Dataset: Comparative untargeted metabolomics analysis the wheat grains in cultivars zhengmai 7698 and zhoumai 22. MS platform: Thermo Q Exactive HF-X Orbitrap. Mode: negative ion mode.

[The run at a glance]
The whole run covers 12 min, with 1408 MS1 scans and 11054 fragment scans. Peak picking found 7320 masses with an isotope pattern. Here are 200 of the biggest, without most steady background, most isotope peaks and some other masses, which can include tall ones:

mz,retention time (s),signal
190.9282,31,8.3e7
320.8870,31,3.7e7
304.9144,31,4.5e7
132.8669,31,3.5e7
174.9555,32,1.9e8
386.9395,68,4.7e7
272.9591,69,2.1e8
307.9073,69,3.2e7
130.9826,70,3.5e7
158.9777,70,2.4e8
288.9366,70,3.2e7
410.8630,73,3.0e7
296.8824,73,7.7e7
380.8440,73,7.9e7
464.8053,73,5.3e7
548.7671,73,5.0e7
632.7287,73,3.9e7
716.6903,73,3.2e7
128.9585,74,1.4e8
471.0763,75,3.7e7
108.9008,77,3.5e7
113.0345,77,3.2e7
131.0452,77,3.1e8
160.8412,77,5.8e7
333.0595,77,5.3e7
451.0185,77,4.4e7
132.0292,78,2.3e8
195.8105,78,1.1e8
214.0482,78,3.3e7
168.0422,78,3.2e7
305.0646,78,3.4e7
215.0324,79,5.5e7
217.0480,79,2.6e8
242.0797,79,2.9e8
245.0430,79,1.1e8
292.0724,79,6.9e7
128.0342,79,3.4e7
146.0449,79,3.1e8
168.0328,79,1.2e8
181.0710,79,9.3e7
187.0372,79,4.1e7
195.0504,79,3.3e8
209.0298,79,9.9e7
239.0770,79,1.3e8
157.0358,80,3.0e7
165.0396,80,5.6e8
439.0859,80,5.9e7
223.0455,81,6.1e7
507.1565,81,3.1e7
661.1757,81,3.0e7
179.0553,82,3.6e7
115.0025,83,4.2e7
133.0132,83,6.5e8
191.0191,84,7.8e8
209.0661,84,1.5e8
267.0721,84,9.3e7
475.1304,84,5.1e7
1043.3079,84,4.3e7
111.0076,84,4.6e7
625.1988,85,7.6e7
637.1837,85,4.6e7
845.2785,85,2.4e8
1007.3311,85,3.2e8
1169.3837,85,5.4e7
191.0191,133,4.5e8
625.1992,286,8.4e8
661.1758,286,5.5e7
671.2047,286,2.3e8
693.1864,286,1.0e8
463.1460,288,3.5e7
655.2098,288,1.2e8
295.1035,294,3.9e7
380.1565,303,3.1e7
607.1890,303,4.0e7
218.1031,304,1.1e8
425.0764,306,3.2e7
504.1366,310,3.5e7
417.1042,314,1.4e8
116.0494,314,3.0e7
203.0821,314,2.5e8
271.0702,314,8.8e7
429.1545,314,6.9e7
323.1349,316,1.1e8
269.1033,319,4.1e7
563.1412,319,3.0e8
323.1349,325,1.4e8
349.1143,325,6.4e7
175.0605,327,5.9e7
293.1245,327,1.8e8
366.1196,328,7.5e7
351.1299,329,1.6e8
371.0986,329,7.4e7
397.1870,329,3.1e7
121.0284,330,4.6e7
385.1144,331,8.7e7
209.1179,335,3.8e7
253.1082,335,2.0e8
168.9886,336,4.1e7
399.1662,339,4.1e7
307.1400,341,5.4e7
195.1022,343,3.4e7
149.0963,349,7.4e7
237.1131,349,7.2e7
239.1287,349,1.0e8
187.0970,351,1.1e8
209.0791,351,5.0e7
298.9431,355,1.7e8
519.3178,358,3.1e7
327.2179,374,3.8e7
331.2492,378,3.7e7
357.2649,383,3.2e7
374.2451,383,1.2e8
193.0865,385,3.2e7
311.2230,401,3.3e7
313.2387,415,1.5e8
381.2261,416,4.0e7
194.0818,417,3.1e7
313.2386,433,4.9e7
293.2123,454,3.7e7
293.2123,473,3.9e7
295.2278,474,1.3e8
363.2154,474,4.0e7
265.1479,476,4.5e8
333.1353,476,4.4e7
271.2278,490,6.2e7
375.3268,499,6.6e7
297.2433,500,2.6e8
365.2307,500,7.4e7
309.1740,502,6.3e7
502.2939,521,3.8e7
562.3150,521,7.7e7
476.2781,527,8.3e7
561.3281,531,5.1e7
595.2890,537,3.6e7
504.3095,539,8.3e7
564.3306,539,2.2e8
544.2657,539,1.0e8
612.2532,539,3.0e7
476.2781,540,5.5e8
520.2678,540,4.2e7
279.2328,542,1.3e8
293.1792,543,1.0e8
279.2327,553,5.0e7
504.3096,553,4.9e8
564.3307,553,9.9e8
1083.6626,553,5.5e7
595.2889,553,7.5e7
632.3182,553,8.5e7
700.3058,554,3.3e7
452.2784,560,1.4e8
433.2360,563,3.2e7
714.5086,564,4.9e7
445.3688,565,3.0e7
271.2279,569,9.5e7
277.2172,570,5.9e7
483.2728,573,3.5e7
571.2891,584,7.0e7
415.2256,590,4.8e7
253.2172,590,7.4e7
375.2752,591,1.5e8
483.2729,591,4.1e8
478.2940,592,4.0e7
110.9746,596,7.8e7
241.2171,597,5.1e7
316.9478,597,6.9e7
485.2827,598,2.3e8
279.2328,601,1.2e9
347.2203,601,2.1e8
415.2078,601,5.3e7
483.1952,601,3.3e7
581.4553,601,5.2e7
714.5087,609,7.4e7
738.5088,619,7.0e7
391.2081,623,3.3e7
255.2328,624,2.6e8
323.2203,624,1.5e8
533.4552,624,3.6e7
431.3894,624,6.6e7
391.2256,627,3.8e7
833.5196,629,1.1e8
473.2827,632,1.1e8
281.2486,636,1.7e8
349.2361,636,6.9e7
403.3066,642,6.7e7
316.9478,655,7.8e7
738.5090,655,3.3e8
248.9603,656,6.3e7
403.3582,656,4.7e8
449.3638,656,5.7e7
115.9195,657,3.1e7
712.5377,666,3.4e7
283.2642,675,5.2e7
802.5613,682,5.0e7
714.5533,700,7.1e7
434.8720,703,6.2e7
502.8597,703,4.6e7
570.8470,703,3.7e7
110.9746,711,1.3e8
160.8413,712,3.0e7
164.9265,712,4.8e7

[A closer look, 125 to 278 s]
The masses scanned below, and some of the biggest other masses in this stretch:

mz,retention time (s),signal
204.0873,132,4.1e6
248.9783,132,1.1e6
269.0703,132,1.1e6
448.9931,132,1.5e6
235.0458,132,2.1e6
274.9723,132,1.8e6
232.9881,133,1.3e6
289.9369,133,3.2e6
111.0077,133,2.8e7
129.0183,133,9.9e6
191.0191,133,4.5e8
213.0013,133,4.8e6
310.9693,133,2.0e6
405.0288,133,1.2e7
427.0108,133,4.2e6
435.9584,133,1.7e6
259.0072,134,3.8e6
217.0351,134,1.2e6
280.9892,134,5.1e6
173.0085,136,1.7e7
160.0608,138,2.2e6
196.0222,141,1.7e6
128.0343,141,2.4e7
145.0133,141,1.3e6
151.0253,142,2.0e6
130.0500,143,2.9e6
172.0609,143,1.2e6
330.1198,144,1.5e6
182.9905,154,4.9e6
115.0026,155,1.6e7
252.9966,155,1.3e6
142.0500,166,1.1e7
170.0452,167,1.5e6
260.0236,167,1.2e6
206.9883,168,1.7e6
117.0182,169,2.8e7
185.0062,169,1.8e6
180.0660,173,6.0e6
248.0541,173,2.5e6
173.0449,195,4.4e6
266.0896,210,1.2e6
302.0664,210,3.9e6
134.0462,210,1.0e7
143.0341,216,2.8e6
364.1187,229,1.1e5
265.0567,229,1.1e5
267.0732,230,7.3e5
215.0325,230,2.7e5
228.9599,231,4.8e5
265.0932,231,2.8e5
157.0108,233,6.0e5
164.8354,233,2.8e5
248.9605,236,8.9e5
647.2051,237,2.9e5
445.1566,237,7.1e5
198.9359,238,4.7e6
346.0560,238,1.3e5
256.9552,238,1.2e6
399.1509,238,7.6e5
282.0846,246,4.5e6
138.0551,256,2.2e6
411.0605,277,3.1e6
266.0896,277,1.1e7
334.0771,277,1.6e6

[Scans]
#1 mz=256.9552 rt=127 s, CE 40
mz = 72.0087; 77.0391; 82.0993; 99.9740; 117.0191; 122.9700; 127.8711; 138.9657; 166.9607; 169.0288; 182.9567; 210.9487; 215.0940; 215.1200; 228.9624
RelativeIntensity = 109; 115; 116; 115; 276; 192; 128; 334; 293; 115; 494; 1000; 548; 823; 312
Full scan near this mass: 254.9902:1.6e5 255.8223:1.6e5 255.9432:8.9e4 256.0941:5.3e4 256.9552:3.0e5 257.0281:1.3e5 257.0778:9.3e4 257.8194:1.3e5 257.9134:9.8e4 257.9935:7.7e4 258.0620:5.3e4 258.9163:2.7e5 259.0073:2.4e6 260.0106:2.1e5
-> Reads as inorganic or metal-containing ion. This scan alone may not settle the call. Confidence 0.78.

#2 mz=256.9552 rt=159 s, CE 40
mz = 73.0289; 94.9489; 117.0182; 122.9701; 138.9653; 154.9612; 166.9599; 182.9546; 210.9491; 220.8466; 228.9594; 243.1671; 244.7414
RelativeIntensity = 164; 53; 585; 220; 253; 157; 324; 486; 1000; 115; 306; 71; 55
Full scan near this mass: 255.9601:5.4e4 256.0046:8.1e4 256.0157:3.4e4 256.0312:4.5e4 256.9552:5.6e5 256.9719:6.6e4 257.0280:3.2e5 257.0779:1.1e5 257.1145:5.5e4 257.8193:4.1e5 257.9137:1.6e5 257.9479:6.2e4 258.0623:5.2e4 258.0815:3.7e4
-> Reads as inorganic or metal-containing ion. Confidence 0.80. The spectrum may be mixed.

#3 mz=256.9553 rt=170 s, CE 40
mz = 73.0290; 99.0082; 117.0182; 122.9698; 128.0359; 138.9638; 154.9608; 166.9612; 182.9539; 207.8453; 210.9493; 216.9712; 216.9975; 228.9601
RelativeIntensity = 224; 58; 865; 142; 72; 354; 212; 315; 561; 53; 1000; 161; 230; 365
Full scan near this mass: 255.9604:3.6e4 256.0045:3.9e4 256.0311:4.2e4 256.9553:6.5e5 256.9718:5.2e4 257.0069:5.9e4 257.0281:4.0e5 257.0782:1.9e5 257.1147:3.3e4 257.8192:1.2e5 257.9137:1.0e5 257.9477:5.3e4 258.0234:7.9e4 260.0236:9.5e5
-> Reads as inorganic or metal-containing ion. Confidence 0.80. The spectrum may be mixed.

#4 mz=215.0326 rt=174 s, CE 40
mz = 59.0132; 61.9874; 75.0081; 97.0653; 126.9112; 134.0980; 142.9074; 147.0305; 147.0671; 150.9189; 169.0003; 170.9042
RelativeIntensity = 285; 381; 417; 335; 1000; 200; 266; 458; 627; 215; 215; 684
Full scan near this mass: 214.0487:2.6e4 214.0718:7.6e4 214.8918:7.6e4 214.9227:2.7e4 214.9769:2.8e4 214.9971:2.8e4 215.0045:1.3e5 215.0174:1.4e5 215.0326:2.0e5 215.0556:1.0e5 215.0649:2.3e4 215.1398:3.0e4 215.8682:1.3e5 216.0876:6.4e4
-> Unknown. The spectrum may be mixed.

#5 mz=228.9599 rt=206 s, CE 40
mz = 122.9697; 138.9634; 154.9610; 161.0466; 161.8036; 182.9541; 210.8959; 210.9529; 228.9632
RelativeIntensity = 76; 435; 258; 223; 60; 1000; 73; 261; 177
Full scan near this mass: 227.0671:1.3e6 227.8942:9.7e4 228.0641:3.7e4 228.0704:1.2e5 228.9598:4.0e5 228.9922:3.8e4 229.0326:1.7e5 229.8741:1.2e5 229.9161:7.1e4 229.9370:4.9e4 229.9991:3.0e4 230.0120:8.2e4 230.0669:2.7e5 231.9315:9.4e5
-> Reads as inorganic or metal-containing ion. Confidence 0.80.

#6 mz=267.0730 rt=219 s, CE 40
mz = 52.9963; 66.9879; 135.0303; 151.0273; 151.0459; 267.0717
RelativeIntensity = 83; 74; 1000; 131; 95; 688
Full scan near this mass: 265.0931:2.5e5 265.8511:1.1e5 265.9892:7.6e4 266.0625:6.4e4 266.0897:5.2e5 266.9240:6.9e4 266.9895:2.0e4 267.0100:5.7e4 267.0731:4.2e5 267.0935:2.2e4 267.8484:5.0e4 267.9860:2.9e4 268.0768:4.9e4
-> Tentative composition C10H11N4O5-. Confidence 0.62.
Assigned peaks: 267.0717 C10H11N4O5- (precursor); 151.0273 C7H5NO3-•; 135.0303 C5H3N4O-

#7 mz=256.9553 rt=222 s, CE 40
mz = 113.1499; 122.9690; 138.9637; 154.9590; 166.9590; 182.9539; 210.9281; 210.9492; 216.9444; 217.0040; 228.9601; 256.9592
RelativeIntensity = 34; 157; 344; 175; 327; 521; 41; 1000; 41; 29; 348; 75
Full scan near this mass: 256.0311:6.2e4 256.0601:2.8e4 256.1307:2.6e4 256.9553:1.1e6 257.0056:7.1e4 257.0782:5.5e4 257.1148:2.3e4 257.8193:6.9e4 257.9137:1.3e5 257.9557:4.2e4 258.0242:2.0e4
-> Reads as inorganic or metal-containing ion. Confidence 0.80.

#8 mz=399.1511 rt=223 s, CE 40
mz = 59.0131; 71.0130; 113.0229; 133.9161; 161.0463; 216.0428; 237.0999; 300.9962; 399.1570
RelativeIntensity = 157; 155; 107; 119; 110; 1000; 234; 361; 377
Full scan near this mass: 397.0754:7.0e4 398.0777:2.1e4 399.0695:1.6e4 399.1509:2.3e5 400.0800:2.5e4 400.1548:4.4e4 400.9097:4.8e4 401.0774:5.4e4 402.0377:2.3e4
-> Ion formula C15H27O12-; adduct and structure open. This scan alone may not settle the call.

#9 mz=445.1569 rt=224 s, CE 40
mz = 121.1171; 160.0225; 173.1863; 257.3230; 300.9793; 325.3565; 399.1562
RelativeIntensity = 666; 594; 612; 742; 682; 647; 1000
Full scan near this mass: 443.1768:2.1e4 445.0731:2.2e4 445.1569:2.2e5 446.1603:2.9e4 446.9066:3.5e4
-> Ion formula C16H29O14-; adduct and structure open. Another ion of the same compound would help confirm this. Much of the strong signal is not assigned to this ion.

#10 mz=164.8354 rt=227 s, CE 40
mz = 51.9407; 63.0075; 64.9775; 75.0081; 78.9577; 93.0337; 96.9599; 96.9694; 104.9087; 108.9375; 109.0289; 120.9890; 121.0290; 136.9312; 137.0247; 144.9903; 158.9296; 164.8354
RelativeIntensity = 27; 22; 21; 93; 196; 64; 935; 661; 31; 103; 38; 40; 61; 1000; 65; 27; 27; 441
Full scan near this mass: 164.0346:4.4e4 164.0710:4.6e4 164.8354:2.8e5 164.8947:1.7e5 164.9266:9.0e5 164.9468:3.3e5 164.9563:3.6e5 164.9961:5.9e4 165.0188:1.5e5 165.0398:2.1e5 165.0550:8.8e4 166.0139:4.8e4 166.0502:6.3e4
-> Reads as inorganic or metal-containing ion. Confidence 0.80. The spectrum may be mixed.

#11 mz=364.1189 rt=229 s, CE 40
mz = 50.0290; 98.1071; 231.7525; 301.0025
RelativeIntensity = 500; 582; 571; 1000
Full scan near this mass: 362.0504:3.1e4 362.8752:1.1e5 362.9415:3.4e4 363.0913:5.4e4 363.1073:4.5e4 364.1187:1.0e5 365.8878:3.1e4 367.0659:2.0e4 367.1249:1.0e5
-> Tentative composition C21H18NO5-. Much of the strong signal is not assigned to this ion.

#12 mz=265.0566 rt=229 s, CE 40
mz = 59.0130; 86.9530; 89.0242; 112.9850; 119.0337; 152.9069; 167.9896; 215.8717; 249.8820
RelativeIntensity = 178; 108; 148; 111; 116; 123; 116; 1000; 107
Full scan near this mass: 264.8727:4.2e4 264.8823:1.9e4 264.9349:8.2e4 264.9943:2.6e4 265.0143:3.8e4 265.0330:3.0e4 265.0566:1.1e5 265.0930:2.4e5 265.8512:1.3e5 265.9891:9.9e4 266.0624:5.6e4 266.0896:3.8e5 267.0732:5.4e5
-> No confident match or formula. The spectrum may be mixed.

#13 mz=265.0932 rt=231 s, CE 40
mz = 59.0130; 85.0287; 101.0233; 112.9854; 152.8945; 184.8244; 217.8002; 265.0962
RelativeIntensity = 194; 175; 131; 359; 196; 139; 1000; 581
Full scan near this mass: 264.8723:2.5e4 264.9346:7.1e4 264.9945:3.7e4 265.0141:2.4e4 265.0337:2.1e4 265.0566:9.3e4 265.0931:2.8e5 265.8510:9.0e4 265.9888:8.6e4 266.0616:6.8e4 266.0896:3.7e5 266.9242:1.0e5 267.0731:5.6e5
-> Neutral losses: C6H12O6 to 85.0287.

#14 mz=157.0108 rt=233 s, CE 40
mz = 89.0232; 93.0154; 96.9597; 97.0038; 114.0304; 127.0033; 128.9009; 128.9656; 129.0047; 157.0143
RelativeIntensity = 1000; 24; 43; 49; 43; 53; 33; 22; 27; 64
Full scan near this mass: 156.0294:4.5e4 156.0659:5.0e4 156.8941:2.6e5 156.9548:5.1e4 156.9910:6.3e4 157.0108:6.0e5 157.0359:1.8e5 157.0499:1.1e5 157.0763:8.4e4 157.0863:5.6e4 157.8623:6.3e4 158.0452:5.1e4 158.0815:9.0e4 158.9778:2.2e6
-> Not annotated. The spectrum may be mixed.

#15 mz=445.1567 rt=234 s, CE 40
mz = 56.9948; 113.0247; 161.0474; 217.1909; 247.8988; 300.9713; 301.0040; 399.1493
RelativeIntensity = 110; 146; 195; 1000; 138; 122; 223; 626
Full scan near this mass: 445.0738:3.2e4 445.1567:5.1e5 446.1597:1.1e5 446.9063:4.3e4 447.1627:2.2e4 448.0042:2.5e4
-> Tentative composition C16H29O14-. This scan alone may not settle the call. Much of the strong signal is not assigned to this ion.

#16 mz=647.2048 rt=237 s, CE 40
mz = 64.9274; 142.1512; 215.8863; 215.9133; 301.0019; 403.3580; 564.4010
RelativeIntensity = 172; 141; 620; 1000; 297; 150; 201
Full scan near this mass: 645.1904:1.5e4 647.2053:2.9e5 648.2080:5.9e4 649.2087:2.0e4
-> Tentative composition C24H39O20-. This scan alone may not settle the call. Much of the strong signal is not assigned to this ion.

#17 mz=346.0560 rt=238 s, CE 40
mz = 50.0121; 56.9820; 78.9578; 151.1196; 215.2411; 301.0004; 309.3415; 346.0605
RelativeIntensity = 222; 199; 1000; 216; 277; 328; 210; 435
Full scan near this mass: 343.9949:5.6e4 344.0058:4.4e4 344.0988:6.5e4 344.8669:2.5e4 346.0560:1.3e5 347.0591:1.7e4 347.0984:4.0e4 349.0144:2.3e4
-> Likely formula C10H14N5O7P ([M-H]-, ion C10H13N5O7P-).

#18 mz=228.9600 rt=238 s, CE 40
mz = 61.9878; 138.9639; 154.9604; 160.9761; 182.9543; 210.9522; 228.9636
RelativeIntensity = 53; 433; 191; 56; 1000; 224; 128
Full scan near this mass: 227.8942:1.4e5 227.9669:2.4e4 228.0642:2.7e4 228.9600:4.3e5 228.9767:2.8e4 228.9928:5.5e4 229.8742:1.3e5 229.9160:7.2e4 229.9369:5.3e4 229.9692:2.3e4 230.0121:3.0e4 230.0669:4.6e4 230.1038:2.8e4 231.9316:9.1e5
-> Reads as inorganic or metal-containing ion. Confidence 0.80.

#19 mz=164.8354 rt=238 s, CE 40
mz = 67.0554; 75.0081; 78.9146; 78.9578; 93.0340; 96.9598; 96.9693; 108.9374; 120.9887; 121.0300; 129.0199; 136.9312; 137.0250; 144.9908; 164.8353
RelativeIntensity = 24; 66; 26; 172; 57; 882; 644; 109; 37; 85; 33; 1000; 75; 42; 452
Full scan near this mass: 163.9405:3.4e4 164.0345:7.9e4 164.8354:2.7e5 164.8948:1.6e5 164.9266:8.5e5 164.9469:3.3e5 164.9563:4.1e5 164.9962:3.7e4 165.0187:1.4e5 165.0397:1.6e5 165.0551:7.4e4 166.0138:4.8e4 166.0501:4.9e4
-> Reads as inorganic or metal-containing ion. Confidence 0.80. The spectrum may be mixed.

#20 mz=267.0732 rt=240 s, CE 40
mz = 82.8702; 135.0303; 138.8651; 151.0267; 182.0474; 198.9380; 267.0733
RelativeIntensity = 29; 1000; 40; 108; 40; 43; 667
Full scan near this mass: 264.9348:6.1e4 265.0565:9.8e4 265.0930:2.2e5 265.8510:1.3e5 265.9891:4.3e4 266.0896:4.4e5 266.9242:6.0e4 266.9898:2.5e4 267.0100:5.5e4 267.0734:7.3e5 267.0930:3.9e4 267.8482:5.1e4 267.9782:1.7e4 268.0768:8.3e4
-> Neutral losses: C5H8O4 to 135.0303. Candidate ion formulas, none certain: C10H11N4O5-, score 0.74.

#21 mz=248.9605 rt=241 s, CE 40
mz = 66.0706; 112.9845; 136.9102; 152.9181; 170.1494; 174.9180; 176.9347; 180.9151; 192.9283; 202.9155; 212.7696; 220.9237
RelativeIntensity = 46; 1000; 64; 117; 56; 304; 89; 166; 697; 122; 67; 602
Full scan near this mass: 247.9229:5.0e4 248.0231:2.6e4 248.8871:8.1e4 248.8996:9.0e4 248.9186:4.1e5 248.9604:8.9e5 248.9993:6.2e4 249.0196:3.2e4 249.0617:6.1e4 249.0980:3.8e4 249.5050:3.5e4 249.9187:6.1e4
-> Reads as inorganic or metal-containing ion. Confidence 0.80.

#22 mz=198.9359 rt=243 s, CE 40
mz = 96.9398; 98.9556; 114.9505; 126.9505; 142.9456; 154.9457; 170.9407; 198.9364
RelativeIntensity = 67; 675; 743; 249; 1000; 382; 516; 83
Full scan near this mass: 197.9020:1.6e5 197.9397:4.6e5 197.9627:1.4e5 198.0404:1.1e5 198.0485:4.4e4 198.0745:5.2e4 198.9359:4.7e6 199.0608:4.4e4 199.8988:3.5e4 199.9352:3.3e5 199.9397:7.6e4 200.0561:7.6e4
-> Reads as inorganic or metal-containing ion. Confidence 0.80.

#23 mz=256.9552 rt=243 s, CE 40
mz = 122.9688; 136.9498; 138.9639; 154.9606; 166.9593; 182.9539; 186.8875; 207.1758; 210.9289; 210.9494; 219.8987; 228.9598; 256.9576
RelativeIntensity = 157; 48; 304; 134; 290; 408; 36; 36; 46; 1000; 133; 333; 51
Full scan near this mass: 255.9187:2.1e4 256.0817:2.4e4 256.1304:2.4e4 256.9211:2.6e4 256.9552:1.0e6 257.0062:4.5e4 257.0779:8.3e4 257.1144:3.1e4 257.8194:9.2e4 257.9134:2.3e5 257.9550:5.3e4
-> Reads as inorganic or metal-containing ion. Confidence 0.80.

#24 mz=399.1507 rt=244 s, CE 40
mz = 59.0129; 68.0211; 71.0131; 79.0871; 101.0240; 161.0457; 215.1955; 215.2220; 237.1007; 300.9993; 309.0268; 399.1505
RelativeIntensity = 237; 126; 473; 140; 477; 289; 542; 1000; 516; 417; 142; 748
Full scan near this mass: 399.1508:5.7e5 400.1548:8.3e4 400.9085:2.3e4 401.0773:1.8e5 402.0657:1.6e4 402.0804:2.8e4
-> Not annotated.

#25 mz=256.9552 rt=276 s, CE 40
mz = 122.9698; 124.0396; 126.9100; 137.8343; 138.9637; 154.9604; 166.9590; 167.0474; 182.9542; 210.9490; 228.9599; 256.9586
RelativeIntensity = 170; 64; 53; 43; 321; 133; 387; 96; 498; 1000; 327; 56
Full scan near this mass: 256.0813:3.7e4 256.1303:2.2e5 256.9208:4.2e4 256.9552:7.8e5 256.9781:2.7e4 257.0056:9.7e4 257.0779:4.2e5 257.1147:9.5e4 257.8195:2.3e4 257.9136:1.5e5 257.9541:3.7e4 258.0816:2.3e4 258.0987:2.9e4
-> Reads as inorganic or metal-containing ion. Confidence 0.80.

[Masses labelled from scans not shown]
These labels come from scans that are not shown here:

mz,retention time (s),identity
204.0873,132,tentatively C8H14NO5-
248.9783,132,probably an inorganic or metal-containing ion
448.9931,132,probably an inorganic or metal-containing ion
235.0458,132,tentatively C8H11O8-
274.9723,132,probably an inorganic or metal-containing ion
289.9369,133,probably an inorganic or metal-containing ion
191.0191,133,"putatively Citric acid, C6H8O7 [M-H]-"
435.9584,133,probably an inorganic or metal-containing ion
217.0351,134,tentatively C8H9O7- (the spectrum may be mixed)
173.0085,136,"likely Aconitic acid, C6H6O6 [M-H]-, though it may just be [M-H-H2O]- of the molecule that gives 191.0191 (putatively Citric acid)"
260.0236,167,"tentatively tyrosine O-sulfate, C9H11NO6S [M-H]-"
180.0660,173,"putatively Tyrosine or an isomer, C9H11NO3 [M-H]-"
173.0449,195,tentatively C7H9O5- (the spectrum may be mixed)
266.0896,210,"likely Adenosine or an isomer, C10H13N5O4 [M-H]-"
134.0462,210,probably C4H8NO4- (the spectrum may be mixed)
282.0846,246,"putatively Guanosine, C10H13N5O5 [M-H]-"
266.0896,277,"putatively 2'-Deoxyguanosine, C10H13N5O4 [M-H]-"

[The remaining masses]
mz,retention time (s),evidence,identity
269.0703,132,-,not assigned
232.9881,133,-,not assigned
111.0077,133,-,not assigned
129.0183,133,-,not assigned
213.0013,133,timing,probably [M+Na-2H]- of the molecule that gives 191.0191 (putatively Citric acid)
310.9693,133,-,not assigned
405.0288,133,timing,probably [2M+Na-2H]- of the molecule that gives 191.0191 (putatively Citric acid)
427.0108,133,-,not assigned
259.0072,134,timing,probably [M-H+HCOONa]- of the molecule that gives 191.0191 (putatively Citric acid)
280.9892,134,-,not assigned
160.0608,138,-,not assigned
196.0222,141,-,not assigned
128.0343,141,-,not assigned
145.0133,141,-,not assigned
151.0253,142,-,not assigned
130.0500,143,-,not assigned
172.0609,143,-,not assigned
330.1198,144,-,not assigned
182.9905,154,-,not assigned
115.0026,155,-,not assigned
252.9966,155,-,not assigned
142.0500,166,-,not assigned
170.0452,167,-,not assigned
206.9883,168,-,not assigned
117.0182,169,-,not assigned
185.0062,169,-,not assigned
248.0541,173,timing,probably [M-H+HCOONa]- of the molecule that gives 180.0660 (putatively Tyrosine or an isomer)
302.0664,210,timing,probably [M+Cl]- of the molecule that gives 266.0896 (likely Adenosine or an isomer)
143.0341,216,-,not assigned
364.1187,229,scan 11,tentatively C21H18NO5- (the spectrum may be mixed)
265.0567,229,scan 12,not assigned
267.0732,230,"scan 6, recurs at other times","tentatively C10H11N4O5- (perhaps background, or a peak's tail)"
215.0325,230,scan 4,not assigned
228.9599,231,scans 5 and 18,probably an inorganic or metal-containing ion
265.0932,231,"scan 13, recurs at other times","not assigned (perhaps background, or a peak's tail)"
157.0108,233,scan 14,not assigned
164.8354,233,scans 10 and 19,probably an inorganic or metal-containing ion
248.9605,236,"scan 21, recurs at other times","probably an inorganic or metal-containing ion (perhaps background, or a peak's tail)"
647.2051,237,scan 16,tentatively C24H39O20- (the spectrum may be mixed)
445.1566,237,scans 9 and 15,probably C16H29O14- (the spectrum may be mixed)
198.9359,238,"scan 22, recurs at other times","probably an inorganic or metal-containing ion (perhaps background, or a peak's tail)"
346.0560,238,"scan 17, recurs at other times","probably C10H14N5O7P [M-H]- (perhaps background, or a peak's tail)"
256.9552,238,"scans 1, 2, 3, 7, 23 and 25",probably an inorganic or metal-containing ion
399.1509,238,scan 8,probably C15H27O12-
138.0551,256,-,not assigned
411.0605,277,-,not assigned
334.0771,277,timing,probably [M-H+HCOONa]- of the molecule that gives 266.0896 (putatively 2'-Deoxyguanosine)

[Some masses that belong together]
- At 133 s, 4 masses probably come from one molecule, putatively Citric acid (C6H8O7): 191.0191 [M-H]-, 213.0013 [M+Na-2H]-, 259.0072 [M-H+HCOONa]- and 405.0288 [2M+Na-2H]-.
- At 173 s, 2 masses probably come from one molecule, putatively Tyrosine or an isomer (C9H11NO3): 180.0660 [M-H]- and 248.0541 [M-H+HCOONa]-.
- At 210 s, 2 masses probably come from one molecule, likely Adenosine or an isomer (C10H13N5O4): 266.0896 [M-H]- and 302.0664 [M+Cl]-.
- At 277 s, 2 masses probably come from one molecule, putatively 2'-Deoxyguanosine (C10H13N5O4): 266.0896 [M-H]- and 334.0771 [M-H+HCOONa]-.